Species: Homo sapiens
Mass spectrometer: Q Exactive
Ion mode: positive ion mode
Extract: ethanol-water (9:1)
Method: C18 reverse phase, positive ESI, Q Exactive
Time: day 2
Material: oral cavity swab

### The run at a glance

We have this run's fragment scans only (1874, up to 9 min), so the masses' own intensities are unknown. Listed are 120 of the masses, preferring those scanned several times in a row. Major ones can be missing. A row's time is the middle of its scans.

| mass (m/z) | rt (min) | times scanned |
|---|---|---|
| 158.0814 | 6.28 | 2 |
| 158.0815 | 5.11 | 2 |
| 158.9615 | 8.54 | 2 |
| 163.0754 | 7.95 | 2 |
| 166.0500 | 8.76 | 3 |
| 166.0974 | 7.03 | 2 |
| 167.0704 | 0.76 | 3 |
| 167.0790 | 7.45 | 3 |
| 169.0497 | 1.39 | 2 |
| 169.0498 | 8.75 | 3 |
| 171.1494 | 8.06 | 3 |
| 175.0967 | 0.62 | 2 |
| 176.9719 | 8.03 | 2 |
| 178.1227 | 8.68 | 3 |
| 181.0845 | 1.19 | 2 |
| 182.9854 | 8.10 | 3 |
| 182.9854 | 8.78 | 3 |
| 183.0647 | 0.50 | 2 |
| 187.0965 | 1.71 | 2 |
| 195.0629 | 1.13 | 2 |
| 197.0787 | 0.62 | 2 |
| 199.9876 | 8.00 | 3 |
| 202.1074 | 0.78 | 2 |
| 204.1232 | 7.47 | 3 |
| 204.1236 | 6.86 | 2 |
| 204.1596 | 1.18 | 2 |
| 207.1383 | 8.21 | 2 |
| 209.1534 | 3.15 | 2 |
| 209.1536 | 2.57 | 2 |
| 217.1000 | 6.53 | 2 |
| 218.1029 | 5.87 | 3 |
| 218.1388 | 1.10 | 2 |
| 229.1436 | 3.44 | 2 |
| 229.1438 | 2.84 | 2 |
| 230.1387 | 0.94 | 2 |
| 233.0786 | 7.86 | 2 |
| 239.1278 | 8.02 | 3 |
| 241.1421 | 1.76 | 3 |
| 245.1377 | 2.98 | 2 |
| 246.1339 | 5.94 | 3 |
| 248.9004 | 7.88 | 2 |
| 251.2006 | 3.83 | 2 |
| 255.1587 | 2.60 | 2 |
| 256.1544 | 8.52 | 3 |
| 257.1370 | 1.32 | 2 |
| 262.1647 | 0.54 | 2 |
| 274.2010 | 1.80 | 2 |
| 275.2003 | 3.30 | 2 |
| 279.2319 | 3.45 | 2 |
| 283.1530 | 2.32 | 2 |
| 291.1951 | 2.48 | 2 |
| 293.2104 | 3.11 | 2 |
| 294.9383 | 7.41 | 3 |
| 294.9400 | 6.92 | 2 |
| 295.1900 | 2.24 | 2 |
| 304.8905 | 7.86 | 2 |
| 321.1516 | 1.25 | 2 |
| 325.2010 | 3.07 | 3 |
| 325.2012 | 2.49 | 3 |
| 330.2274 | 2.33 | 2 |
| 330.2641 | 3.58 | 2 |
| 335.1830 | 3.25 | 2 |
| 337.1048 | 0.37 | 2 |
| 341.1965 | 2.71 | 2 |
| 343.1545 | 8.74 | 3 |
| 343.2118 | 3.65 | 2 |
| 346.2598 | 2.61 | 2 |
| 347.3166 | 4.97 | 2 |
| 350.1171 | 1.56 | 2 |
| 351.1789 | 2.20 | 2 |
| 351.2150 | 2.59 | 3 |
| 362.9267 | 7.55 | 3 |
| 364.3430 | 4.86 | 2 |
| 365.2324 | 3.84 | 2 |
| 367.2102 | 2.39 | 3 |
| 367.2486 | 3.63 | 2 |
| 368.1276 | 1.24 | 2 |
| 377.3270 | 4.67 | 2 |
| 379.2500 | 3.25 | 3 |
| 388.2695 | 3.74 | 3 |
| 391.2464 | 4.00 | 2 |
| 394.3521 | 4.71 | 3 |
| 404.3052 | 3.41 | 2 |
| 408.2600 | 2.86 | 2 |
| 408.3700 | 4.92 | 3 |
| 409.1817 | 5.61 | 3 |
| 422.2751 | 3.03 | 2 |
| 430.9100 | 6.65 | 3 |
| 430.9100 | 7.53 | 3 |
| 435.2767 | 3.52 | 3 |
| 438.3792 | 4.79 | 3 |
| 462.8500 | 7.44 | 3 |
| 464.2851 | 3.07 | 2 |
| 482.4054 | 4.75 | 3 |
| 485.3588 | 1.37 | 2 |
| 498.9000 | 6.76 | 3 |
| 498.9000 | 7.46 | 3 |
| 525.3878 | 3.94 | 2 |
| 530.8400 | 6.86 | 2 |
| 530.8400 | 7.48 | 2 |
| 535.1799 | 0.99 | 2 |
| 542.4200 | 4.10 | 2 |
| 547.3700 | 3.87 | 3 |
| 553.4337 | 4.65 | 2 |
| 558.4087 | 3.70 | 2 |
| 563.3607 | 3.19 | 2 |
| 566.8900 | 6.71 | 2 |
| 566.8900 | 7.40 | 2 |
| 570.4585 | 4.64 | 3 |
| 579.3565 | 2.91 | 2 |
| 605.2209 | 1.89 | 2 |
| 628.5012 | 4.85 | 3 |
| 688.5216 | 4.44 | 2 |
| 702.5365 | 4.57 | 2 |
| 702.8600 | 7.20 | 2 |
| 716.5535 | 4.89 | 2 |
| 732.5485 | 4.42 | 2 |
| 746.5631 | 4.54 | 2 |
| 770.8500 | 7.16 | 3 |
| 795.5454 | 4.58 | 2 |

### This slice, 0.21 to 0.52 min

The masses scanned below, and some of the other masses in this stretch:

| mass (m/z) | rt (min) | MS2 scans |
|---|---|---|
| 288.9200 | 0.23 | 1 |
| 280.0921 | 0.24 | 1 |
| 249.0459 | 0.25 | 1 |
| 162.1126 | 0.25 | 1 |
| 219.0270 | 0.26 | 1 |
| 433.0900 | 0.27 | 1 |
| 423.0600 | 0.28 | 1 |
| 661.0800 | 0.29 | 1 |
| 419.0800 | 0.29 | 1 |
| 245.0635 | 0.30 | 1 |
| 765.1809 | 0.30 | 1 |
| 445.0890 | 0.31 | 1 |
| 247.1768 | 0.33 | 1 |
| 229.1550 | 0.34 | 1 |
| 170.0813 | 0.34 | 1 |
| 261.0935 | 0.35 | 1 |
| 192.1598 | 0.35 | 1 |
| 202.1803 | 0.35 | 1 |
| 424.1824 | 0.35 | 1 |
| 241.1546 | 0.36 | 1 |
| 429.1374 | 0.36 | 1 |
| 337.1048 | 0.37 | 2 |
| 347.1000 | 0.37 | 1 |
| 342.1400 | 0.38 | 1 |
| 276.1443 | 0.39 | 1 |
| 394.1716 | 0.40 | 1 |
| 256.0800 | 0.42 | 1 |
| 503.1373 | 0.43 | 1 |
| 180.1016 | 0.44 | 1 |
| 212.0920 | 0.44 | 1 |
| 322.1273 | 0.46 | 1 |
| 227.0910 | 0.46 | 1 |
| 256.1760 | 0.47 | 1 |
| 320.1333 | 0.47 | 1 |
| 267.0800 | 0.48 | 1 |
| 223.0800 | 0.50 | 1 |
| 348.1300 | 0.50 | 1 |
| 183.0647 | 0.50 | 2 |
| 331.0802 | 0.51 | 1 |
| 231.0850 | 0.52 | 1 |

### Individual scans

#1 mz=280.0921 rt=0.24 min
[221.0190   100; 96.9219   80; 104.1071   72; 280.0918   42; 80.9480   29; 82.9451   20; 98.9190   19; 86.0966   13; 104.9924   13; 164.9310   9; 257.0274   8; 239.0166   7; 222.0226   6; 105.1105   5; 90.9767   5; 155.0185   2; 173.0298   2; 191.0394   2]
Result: Likely Glycero-3-phosphocholine, C[N+](C)(C)CCOP(=O)([O-])OCC(O)CO (C8H20NO6P, [M+Na]+). Confidence 0.78. Class: Glycerophospholipids. This scan alone may not settle the call.
Structure candidates for C8H20NO6P [M+Na]+, most likely first:
  Glycero-3-phosphocholine, C[N+](C)(C)CCOP(=O)([O-])OCC(O)CO: 0.78
  other: 0.22
Fragment ions:
  86.0966: C5H12N+ (loss of C3H8NaO6P)
  104.1071: C5H14NO+ choline
  221.0190: C5H11NaO6P+ (*CCOP(=O)([O-])OCC(O)CO)
  280.0918: C8H20NNaO6P+ precursor

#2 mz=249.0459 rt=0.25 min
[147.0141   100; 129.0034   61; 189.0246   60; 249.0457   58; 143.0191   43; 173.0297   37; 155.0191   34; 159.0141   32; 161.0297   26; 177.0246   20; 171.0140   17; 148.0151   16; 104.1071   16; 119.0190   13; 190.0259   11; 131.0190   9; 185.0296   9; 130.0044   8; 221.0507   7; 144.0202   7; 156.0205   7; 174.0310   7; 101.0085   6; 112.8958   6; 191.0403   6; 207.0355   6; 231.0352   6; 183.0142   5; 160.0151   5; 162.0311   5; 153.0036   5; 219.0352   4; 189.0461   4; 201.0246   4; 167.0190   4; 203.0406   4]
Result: Losses from the precursor: C2H4O2 to 189.0246. Formula candidates: C6H9N4O7+, score 0.17. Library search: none.

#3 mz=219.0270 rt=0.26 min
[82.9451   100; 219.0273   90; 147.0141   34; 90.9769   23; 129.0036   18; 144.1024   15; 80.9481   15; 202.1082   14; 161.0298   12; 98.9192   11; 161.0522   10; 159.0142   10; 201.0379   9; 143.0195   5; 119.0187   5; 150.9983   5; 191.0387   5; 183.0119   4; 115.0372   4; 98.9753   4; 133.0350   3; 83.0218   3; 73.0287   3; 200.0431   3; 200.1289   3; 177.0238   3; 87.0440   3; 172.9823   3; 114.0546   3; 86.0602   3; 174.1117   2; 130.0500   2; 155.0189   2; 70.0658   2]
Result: Tentative composition C6H12KO6+. This scan alone may not settle the call.

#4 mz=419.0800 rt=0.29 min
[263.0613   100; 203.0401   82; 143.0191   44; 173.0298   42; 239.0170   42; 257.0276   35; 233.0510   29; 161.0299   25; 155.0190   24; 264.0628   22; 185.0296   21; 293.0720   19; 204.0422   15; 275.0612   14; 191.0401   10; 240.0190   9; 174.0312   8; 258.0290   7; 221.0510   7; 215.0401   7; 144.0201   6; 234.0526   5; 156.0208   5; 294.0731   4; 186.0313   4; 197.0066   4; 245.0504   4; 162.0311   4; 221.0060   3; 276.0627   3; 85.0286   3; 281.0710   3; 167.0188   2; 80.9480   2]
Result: Losses from the precursor: C6H10O5 to 257.0276, C6H12O6 to 239.0170. No confident formula. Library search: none.

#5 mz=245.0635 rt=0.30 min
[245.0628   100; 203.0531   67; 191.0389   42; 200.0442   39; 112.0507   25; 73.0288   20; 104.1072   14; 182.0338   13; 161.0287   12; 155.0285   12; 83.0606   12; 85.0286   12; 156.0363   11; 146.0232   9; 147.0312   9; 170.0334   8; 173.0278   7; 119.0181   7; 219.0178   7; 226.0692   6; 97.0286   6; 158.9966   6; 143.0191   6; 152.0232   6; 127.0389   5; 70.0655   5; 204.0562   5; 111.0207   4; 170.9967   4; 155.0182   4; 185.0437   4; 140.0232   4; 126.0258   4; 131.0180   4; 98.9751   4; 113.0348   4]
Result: Tentative composition C8H14NaO7+. This scan alone may not settle the call.

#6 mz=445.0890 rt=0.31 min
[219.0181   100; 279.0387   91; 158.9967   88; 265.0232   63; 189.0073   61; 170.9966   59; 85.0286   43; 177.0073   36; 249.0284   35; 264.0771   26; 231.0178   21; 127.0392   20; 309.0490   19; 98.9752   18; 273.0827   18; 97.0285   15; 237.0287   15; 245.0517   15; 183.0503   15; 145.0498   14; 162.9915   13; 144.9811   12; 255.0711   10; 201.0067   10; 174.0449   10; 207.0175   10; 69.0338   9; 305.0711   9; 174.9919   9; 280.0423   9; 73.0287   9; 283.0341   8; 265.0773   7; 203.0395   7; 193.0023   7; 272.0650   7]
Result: By mass alone: 85.0286 C4H5O2+, 73.0287 C3H5O2+, 69.0338 C4H5O+. No confident formula. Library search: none.

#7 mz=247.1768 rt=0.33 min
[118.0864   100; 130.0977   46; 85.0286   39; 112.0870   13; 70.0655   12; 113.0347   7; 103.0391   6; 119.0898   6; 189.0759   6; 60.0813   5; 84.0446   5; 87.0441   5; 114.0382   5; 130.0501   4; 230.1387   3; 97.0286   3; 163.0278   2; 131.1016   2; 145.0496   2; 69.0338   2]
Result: By mass alone: 118.0864 C5H12NO2+, 70.0655 C4H8N+, 60.0813 C3H10N+. Formula candidates: C10H23N4O3+, score 0.13. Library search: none.

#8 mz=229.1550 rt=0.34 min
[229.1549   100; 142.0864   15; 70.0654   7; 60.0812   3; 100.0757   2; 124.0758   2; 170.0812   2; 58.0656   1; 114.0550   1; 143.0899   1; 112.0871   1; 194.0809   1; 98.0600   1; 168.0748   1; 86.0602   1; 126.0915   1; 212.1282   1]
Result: Likely Tmap, CC(C(=O)N1CCCC1C(=O)[O-])[N+](C)(C)C (C11H21N2O3, [M]+). Confidence 0.70. Class: Carboxylic acids and derivatives.
Structure candidates for C11H20N2O3 [M]+, most likely first:
  Tmap, CC(C(=O)N1CCCC1C(=O)[O-])[N+](C)(C)C: 0.70
  other: 0.30
Fragment ions:
  58.0656: C3H8N+ (loss of C8H13NO3)
  60.0812: C3H10N+ protonated trimethylamine
  70.0654: C4H8N+ pyrrolinium (proline/pyrrolidine immonium)
  98.0600: C5H8NO+ (loss of C6H13NO2)
  100.0757: C5H10NO+ (loss of C6H11NO2)
  114.0550: C5H8NO2+ (loss of C6H13NO)
  124.0758: C7H10NO+ (loss of C4H11NO2)
  142.0864: C7H12NO2+ (loss of C4H9NO)
  170.0812: C8H12NO3+ (loss of C3H9N)
  229.1549: C11H21N2O3+ precursor

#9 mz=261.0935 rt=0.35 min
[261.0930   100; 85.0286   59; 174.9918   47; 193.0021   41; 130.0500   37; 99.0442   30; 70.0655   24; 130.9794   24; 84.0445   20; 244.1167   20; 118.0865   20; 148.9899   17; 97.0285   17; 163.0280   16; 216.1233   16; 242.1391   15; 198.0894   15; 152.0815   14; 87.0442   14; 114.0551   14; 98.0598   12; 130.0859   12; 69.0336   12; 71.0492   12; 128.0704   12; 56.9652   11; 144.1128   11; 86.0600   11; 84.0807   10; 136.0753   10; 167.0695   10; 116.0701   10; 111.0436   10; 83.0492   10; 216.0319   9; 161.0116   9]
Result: By mass alone: 116.0701 C5H10NO2+, 87.0442 C4H7O2+, 85.0286 C4H5O2+. No confident formula. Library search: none.

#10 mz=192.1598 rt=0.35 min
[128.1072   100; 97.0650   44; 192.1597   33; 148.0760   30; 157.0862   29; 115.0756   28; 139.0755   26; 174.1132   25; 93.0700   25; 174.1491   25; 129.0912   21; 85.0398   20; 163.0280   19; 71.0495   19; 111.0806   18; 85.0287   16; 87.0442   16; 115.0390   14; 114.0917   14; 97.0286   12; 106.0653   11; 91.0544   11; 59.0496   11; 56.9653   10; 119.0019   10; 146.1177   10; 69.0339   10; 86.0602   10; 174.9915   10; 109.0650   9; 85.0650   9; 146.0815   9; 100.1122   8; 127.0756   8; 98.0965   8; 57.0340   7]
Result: Likely formula C9H21NO3 ([M+H]+, ion C9H22NO3+). Confidence 0.83.
Structure candidates for C9H21NO3 [M+H]+, most likely first:
  Triisopropanolamine, CC(O)CN(CC(C)O)CC(C)O: 0.07
  5-amino-1-ethoxy-2-(methoxymethyl)pentan-2-ol, CCOCC(O)(CCCN)COC: 0.04
  other: 0.89
Fragment ions:
  57.0340: C3H5O+
  59.0496: C3H7O+ (loss of C6H15NO2)
  69.0339: C4H5O+
  71.0495: C4H7O+
  85.0287: C4H5O2+
  85.0650: C5H9O+
  86.0602: C4H8NO+
  87.0442: C4H7O2+
  91.0544: C7H7+
  93.0700: C7H9+
  97.0650: C6H9O+
  98.0965: C6H12N+
  100.1122: C6H14N+ (loss of C3H8O3)
  111.0806: C7H11O+
  114.0917: C6H12NO+
  115.0756: C6H11O2+
  128.1072: C7H14NO+
  129.0912: C7H13O2+
  146.1177: C7H16NO2+ (loss of C2H6O)
  174.1491: C9H20NO2+ (loss of H2O)
  192.1597: C9H22NO3+ precursor

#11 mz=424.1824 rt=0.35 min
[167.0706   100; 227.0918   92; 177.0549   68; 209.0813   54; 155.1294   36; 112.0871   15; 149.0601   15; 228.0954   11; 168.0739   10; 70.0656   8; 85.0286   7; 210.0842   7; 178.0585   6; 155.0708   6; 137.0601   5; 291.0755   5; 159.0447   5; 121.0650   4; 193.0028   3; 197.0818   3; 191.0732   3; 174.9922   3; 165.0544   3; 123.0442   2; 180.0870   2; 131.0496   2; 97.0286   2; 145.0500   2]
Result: Likely formula C17H26O11 ([M+NH4]+, ion C17H30NO11+). Confidence 0.97.
Structure candidates for C17H26O11 [M+NH4]+, most likely first:
  COc1cc(C(O)C(O)CO)cc(OC)c1OC1OC(CO)C(O)C(O)C1O: 0.15
  COc1cc(C(O)C(CO)OC2OC(CO)C(O)C(O)C2O)cc(OC)c1O: 0.13
  COc1cc(C(OC2OC(CO)C(O)C(O)C2O)C(O)CO)cc(OC)c1O: 0.12
  COc1cc(C(O)C(O)COC2OC(CO)C(O)C(O)C2O)cc(OC)c1O: 0.03
  other: 0.57
Fragment ions:
  85.0286: C4H5O2+
  137.0601: C8H9O2+
  149.0601: C9H9O2+
  155.0708: C8H11O3+
  159.0447: C10H7O2+
  167.0706: C9H11O3+
  177.0549: C10H9O3+
  209.0813: C11H13O4+
  227.0918: C11H15O5+ (loss of C6H15NO6)

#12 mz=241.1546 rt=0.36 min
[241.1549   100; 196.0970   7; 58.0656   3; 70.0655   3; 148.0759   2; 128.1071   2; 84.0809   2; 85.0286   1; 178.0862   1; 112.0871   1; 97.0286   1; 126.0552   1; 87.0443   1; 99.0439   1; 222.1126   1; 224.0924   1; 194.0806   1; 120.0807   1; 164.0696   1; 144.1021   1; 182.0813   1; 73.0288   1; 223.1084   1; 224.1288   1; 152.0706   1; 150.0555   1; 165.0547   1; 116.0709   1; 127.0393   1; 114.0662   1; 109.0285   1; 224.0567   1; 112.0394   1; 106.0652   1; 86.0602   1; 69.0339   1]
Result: Tentative composition C12H21N2O3+. Confidence 0.87.
Fragment ions:
  58.0656: C3H8N+ (loss of C9H13NO3)
  69.0339: C4H5O+ (loss of C8H16N2O2)
  70.0655: C4H8N+ (loss of C8H13NO3)
  73.0288: C3H5O2+ (loss of C9H16N2O)
  84.0809: C5H10N+ (loss of C7H11NO3)
  85.0286: C4H5O2+ (loss of C8H16N2O)
  86.0602: C4H8NO+ (loss of C8H13NO2)
  87.0443: C4H7O2+ (loss of C8H14N2O)
  97.0286: C5H5O2+ (loss of C7H16N2O)
  99.0439: C5H7O2+ (loss of C7H14N2O)
  106.0652: C7H8N+ (loss of C5H13NO3)
  109.0285: C6H5O2+ (loss of C6H16N2O)
  112.0394: C5H6NO2+ (loss of C7H15NO)
  116.0709: C5H10NO2+ (loss of C7H11NO)
  120.0807: C8H10N+ (loss of C4H11NO3)
  126.0552: C6H8NO2+ (loss of C6H13NO)
  127.0393: C6H7O3+ (loss of C6H14N2)
  128.1071: C7H14NO+ (loss of C5H7NO2)
  144.1021: C7H14NO2+ (loss of C5H7NO)
  148.0759: C9H10NO+
  152.0706: C8H10NO2+ (loss of C4H11NO)
  178.0862: C10H12NO2+
  182.0813: C9H12NO3+ (loss of C3H9N)
  196.0970: C10H14NO3+ (loss of C2H7N)
  224.1288: C12H18NO3+ (loss of NH3)
  241.1549: C12H21N2O3+ precursor

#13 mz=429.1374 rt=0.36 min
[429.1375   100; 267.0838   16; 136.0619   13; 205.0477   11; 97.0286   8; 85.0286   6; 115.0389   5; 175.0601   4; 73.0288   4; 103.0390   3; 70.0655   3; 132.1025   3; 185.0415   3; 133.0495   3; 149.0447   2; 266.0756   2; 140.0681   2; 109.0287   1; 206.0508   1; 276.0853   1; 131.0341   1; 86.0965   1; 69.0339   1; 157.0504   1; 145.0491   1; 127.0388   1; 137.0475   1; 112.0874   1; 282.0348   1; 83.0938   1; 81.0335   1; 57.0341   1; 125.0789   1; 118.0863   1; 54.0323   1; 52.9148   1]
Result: Elutes with scan 11, and together they fit one molecule, C17H26O11, as [M+NH4]+ there and [M+Na]+ here. Going by this scan only: Losses from the precursor: C6H10O5 to 267.0838. By mass alone: 132.1025 C6H14NO2+, 115.0389 C5H7O3+, 103.0390 C4H7O3+, 86.0965 C5H12N+, 85.0286 C4H5O2+, 73.0288 C3H5O2+, 70.0655 C4H8N+, 69.0339 C4H5O+. Possible markers: 70.0655 (proline immonium). No confident formula. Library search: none.

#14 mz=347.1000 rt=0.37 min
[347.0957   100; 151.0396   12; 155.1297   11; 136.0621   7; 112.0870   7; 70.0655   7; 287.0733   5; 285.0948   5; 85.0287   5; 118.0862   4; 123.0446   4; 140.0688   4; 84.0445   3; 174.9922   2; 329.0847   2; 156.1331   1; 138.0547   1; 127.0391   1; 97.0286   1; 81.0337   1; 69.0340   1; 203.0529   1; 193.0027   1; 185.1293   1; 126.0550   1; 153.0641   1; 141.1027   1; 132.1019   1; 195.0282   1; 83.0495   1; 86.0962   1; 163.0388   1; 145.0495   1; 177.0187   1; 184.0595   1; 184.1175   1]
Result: By mass alone: 141.1027 C7H13N2O+, 123.0446 C7H7O2+, 118.0862 C5H12NO2+, 86.0962 C5H12N+, 85.0287 C4H5O2+, 84.0445 C4H6NO+, 83.0495 C5H7O+, 70.0655 C4H8N+, 69.0340 C4H5O+. Possible markers: 84.0445 (glutamate or glutamine fragment), 70.0655 (proline immonium). No confident formula. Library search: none.

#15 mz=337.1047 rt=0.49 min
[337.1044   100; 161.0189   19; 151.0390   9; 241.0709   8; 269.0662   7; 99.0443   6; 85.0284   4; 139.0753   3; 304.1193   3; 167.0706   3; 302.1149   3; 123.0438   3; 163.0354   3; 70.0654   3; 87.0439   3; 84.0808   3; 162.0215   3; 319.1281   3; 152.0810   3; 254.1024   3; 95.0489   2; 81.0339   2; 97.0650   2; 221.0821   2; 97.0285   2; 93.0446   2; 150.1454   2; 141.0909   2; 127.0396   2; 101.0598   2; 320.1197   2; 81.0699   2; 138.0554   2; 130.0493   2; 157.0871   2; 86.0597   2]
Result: By mass alone: 157.0871 C8H13O3+, 138.0554 C7H8NO2+, 130.0493 C5H8NO3+, 127.0396 C6H7O3+, 93.0446 C5H5N2+, 87.0439 C4H7O2+, 86.0597 C4H8NO+, 85.0284 C4H5O2+, 84.0808 C5H10N+, 81.0699 C6H9+, 81.0339 C5H5O+, 70.0654 C4H8N+. No confident formula. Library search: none.

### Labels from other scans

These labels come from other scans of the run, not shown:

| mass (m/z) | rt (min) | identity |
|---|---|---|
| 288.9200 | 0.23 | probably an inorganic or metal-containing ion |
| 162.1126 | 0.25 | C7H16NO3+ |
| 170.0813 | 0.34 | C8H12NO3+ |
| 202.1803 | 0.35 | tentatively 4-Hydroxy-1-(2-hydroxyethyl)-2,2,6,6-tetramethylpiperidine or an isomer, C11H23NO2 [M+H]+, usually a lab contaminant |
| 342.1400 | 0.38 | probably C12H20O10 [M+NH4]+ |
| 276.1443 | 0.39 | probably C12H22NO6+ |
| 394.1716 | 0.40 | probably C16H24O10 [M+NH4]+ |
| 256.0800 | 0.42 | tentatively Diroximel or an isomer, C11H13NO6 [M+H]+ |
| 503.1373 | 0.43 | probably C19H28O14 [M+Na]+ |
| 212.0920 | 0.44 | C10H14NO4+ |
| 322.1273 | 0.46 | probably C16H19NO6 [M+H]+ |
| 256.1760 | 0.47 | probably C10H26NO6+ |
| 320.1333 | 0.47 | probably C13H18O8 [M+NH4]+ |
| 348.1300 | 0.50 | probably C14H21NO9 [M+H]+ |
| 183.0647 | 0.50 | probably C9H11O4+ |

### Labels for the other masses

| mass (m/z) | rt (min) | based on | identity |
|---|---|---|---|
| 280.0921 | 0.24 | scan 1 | likely Glycero-3-phosphocholine, C8H20NO6P [M+Na]+ |
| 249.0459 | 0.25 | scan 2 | unassigned |
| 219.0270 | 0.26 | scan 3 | tentatively C6H12KO6+ |
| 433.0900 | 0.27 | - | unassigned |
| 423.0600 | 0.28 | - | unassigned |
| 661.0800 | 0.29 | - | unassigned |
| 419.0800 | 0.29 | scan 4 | unassigned |
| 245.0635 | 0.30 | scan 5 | tentatively C8H14NaO7+ |
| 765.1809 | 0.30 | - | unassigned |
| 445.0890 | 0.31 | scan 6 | unassigned |
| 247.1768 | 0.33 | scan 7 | unassigned |
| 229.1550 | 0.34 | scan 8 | likely Tmap, C11H21N2O3 [M]+ |
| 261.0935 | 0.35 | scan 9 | unassigned |
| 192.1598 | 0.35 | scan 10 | probably C9H21NO3 [M+H]+ |
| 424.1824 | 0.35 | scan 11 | probably C17H26O11 [M+NH4]+ |
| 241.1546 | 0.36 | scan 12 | tentatively C12H21N2O3+ |
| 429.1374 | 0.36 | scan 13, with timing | probably [M+Na]+ of the molecule that gives 424.1824 (C17H26O11) |
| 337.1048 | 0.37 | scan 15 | unassigned |
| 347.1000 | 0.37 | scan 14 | unassigned |
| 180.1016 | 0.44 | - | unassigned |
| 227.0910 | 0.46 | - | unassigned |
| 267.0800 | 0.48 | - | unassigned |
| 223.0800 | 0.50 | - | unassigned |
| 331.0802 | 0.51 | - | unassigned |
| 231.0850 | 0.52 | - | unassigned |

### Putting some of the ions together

- At 0.35 min, 2 masses probably come from one molecule, C17H26O11: 424.1824 [M+NH4]+ and 429.1374 [M+Na]+.